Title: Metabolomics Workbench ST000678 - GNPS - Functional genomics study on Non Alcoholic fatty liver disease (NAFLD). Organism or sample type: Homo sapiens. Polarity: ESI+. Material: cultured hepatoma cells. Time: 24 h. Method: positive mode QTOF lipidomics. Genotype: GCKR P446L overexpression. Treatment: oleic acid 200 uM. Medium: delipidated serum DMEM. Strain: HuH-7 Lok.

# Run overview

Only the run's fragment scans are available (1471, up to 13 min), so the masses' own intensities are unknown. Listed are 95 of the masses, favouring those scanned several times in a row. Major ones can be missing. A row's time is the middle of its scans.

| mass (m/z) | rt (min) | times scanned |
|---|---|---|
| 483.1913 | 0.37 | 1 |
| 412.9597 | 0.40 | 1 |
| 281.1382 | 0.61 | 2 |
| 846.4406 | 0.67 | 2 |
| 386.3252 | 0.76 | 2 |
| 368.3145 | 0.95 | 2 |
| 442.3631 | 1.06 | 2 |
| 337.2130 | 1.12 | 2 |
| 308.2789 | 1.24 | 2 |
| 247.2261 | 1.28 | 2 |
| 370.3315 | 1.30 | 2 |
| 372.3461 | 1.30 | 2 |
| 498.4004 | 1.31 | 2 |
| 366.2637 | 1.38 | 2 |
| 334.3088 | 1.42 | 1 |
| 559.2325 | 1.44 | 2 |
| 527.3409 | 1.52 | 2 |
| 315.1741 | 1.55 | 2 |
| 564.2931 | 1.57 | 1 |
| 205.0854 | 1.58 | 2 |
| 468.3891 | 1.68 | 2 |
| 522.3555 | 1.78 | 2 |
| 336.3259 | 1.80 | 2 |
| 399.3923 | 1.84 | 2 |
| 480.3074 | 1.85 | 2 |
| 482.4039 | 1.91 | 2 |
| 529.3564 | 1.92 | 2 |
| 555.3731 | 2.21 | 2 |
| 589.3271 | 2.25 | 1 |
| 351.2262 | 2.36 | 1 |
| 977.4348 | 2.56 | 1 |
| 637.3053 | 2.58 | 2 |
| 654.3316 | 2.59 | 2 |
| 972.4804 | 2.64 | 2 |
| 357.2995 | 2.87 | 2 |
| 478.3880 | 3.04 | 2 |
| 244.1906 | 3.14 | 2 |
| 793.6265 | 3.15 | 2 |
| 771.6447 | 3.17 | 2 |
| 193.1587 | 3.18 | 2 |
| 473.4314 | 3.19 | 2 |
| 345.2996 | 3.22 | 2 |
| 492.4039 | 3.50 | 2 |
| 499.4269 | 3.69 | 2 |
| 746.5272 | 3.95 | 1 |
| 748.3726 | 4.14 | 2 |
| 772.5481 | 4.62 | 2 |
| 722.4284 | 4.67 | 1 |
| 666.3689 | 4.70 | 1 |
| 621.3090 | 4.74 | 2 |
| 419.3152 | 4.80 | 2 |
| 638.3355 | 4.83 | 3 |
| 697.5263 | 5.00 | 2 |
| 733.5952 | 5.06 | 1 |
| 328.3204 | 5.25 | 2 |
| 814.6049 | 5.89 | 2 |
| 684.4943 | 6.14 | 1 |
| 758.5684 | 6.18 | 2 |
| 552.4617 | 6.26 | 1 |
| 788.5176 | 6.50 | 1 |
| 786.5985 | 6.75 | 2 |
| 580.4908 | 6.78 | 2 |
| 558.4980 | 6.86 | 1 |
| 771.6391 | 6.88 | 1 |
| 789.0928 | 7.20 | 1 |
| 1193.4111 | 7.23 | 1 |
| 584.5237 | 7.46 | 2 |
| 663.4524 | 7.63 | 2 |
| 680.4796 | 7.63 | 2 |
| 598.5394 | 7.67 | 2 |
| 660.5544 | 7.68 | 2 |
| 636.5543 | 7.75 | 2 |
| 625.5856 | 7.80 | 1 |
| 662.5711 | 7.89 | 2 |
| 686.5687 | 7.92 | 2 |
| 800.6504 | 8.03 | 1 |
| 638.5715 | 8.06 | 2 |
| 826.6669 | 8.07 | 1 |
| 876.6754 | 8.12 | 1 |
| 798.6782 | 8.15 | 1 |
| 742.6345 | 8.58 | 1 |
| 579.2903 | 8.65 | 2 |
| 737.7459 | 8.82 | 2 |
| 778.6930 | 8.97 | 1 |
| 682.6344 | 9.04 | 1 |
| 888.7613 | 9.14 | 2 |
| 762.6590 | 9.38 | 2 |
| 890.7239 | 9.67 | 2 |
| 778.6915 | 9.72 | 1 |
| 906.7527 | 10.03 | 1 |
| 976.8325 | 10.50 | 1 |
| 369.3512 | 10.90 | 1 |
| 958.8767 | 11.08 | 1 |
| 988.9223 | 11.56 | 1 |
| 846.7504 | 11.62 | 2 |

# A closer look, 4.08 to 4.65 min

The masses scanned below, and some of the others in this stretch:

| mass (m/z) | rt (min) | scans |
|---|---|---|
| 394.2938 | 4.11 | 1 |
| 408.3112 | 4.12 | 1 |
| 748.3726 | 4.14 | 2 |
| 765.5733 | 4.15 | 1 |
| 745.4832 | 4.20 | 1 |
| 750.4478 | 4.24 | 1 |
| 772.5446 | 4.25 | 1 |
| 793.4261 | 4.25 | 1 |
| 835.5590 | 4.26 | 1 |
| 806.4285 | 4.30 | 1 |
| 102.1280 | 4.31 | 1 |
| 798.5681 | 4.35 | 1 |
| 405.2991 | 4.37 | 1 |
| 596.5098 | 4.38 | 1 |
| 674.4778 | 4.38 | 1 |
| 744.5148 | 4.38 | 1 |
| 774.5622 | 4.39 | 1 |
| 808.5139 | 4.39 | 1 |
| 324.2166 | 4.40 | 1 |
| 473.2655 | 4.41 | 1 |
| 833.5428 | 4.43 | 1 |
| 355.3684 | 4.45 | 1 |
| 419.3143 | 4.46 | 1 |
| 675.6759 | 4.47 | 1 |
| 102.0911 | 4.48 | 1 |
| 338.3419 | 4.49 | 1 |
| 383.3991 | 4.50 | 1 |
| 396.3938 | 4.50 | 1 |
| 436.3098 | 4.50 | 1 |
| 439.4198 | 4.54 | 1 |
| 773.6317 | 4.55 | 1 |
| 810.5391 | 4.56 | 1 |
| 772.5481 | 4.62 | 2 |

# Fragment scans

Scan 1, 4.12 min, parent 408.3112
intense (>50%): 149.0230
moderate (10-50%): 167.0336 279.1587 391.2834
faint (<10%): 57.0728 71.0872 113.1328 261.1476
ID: Losses from the precursor: NH3 to 391.2834. C24H42NO4+; most likely C24H38O4 as [M+NH4]+. No structure assigned. Likely class: Benzene and substituted derivatives.

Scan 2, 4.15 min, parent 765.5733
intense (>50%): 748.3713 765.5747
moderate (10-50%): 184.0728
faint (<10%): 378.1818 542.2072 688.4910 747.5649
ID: Best ion formula, uncertain: C40H82N2O9P+.

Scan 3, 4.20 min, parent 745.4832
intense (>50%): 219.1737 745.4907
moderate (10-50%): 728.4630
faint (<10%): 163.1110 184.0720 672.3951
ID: Peaks explained: 728.4630 C44H62N3O6+, 219.1737 C15H23O+. Tentatively CC(C)(C)c1cc(Cn2c(=O)n(Cc3cc(C(C)(C)C)c(O)c(C(C)(C)C)c3)c(=O)n(Cc3cc(C(C)(C)C)c(O)c(C(C)(C)C)c3)c2=O)ccc1O (C44H61N3O6, [M+NH4]+).
Ranked candidates for C44H61N3O6 [M+NH4]+: CC(C)(C)c1cc(Cn2c(=O)n(Cc3cc(C(C)(C)C)c(O)c(C(C)(C)C)c3)c(=O)n(Cc3cc(C(C)(C)C)c(O)c(C(C)(C)C)c3)c2=O)ccc1O (0.67); something else (0.33)

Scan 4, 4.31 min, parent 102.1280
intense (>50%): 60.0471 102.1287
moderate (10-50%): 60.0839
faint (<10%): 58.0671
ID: Best ion formula, uncertain: C6H16N+.

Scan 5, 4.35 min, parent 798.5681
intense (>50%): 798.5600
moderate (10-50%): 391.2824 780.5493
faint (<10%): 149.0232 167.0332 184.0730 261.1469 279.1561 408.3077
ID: A weak lead: PC 36:4;O, C44H80NO9P, [M+H]+. This scan alone may not settle the call.

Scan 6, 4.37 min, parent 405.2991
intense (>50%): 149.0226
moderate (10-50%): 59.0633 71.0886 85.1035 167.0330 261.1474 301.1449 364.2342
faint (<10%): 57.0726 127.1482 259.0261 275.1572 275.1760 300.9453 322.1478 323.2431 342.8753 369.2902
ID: C25H41O4+; most likely C25H40O4 as [M+H]+. No structure assigned. This scan alone may not settle the call.
Ranked candidates for C25H40O4 [M+H]+: CC(C)CCCCCCOC(=O)c1ccccc1C(=O)OCCCCCC(C)C (0.14); 2-O-(6-methylheptyl) 1-O-nonyl benzene-1,2-dicarboxylate, CCCCCCCCCOC(=O)c1ccccc1C(=O)OCCCCCC(C)C (0.09); 2-(15-methylhexadecoxycarbonyl)benzoic acid, CC(C)CCCCCCCCCCCCCCOC(=O)c1ccccc1C(=O)O (0.06); 2-(14-methylhexadecoxycarbonyl)benzoic acid, CCC(C)CCCCCCCCCCCCCOC(=O)c1ccccc1C(=O)O (0.04); 2-O-nonyl 1-O-octyl benzene-1,2-dicarboxylate, CCCCCCCCCOC(=O)c1ccccc1C(=O)OCCCCCCCC (0.04); something else (0.63)

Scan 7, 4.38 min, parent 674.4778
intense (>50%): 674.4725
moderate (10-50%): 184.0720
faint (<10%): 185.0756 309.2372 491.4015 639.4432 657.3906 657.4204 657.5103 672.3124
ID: [M+H]+ of PC 28:2, C36H68NO8P (rule-based lipid annotation).

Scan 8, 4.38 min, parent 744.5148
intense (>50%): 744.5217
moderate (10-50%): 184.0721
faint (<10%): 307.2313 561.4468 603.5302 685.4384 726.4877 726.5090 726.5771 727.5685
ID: Losses from the precursor: C3H9N to 685.4384. Best ion formula, uncertain: C40H75NO9P+.

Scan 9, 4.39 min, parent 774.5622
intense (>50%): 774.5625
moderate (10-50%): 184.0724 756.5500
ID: Losses from the precursor: H2O to 756.5500. Fragments: 756.5500 C42H79NO8P+, 184.0724 C5H15NO4P+. C42H81NO9P+; most likely C42H80NO9P as [M+H]+. No structure assigned. Likely class: Glycerophospholipids.

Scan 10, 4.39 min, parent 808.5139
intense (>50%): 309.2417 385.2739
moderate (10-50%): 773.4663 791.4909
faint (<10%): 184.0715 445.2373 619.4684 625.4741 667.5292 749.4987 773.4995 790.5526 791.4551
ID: Losses from the precursor: NH3 to 791.4909. Best ion formula, uncertain: C44H75NO10P+.

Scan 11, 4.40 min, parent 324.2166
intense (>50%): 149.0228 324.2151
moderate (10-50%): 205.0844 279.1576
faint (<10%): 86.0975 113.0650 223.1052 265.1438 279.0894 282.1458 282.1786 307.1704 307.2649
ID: Losses from the precursor: C2H7N to 279.1576. Best ion formula, uncertain: C18H30NO4+. This scan alone may not settle the call.

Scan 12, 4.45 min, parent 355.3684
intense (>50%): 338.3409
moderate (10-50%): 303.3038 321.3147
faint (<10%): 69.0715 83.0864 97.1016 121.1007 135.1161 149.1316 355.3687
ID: Losses from the precursor: NH3 to 338.3409. Best ion formula, uncertain: C22H47N2O+.

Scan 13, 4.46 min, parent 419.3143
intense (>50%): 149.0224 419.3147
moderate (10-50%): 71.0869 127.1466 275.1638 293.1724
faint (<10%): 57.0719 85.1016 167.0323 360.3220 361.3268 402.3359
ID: C26H43O4+; most likely C26H42O4 as [M+H]+. No structure assigned. This scan alone may not settle the call.
Ranked candidates for C26H42O4 [M+H]+: bis(4,5-dimethylheptyl) benzene-1,2-dicarboxylate, CCC(C)C(C)CCCOC(=O)c1ccccc1C(=O)OCCCC(C)C(C)CC (0.09); CCCCC(C)CCCOC(=O)c1ccccc1C(=O)OCCCCCCC(C)C (0.04); bis(4,6-dimethylheptan-2-yl) benzene-1,2-dicarboxylate, CC(C)CC(C)CC(C)OC(=O)c1ccccc1C(=O)OC(C)CC(C)CC(C)C (0.03); bis(4,5,5-trimethylhexyl) benzene-1,2-dicarboxylate, CC(CCCOC(=O)c1ccccc1C(=O)OCCCC(C)C(C)(C)C)C(C)(C)C (0.03); something else (0.81)

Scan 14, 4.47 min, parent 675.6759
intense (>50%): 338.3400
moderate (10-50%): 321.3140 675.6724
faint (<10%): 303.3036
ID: Fragment formulas: 338.3400 C22H44NO+, 321.3140 C22H41O+, 303.3036 C22H39+. Ion formula C44H87N2O2+; adduct and structure open.

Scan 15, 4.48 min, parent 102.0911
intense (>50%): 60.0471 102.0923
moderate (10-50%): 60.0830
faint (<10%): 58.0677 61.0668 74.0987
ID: Best ion formula, uncertain: C5H12NO+.

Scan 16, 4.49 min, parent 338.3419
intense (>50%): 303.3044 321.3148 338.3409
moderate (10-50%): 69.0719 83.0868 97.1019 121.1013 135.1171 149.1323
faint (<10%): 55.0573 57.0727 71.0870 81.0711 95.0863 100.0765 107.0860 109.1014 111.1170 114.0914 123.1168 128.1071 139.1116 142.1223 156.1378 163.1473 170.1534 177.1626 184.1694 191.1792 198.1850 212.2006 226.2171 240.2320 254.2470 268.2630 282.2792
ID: C22H43NO, seen as [M+H]+: FA 22:1 amide. The chain is known only by its carbons and double bonds.

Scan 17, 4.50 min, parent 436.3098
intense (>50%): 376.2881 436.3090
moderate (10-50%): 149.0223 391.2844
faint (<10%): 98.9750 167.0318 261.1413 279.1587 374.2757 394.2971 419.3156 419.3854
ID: Losses from the precursor: C2H4O2 to 376.2881. Candidate ion formulas, none certain: C22H46NO5S+, score 0.09. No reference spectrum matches.

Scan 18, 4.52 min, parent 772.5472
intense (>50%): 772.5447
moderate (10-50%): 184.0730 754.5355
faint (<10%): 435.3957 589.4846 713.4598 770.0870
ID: Losses from the precursor: H2O to 754.5355. A weak lead: PC 34:3;O, C42H78NO9P, [M+H]+. Another ion of the same compound would help confirm this.

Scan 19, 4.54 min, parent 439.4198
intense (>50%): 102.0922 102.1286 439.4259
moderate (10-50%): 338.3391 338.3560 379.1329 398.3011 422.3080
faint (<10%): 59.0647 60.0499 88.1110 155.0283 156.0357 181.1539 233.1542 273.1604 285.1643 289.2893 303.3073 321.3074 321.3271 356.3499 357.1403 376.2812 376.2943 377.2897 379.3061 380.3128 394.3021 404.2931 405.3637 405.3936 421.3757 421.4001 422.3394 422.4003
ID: By mass alone: 102.1286 C6H16N+, 102.0922 C5H12NO+, 88.1110 C5H14N+. Formula: undetermined. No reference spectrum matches.

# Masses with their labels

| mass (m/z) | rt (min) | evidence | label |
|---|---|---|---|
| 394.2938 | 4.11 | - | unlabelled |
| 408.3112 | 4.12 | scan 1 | probably C24H38O4 [M+NH4]+ |
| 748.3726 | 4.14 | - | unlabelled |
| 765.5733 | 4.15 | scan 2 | tentatively C40H82N2O9P+ |
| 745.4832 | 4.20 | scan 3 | tentatively CC(C)(C)c1cc(Cn2c(=O)n(Cc3cc(C(C)(C)C)c(O)c(C(C)(C)C)c3)c(=O)n(Cc3cc(C(C)(C)C)c(O)c(C(C)(C)C)c3)c2=O)ccc1O, C44H61N3O6 [M+NH4]+, usually a lab contaminant |
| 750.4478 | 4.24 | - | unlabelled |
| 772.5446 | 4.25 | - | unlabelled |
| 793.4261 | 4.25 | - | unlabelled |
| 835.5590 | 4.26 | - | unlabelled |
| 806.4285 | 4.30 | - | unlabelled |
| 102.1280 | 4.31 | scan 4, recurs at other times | tentatively C6H16N+ (perhaps background, or a peak's tail) |
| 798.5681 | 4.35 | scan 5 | tentatively PC 36:4;O, C44H80NO9P [M+H]+ |
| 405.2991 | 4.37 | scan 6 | probably C25H40O4 [M+H]+ |
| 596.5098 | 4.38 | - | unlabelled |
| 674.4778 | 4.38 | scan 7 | PC 28:2, C36H68NO8P [M+H]+ |
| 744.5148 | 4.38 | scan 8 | tentatively C40H75NO9P+ |
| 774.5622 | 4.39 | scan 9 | probably C42H80NO9P [M+H]+ |
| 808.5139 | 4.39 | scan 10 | tentatively C44H75NO10P+ |
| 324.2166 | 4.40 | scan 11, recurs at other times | tentatively C18H30NO4+ (perhaps background, or a peak's tail) |
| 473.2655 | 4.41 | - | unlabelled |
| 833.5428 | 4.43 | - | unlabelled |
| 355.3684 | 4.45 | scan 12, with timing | probably [M+NH4]+ of the molecule that gives 338.3419 (putatively FA 22:1 amide), usually a lab contaminant |
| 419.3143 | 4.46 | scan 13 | probably C26H42O4 [M+H]+ |
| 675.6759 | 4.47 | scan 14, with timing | probably [2M+H]+ of the molecule that gives 338.3419 (putatively FA 22:1 amide), usually a lab contaminant |
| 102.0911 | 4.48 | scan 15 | tentatively C5H12NO+ |
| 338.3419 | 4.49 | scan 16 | putatively FA 22:1 amide, C22H43NO [M+H]+, usually a lab contaminant |
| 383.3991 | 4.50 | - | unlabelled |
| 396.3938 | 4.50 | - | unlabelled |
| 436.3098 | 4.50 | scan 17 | unlabelled |
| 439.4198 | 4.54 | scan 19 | unlabelled |
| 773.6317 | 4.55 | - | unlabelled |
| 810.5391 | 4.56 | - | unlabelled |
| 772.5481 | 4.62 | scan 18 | tentatively PC 34:3;O, C42H78NO9P [M+H]+ |

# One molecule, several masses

- At 4.49 min, 3 masses probably come from one molecule, putatively FA 22:1 amide (C22H43NO), usually a lab contaminant: 338.3419 [M+H]+, 355.3684 [M+NH4]+ and 675.6759 [2M+H]+.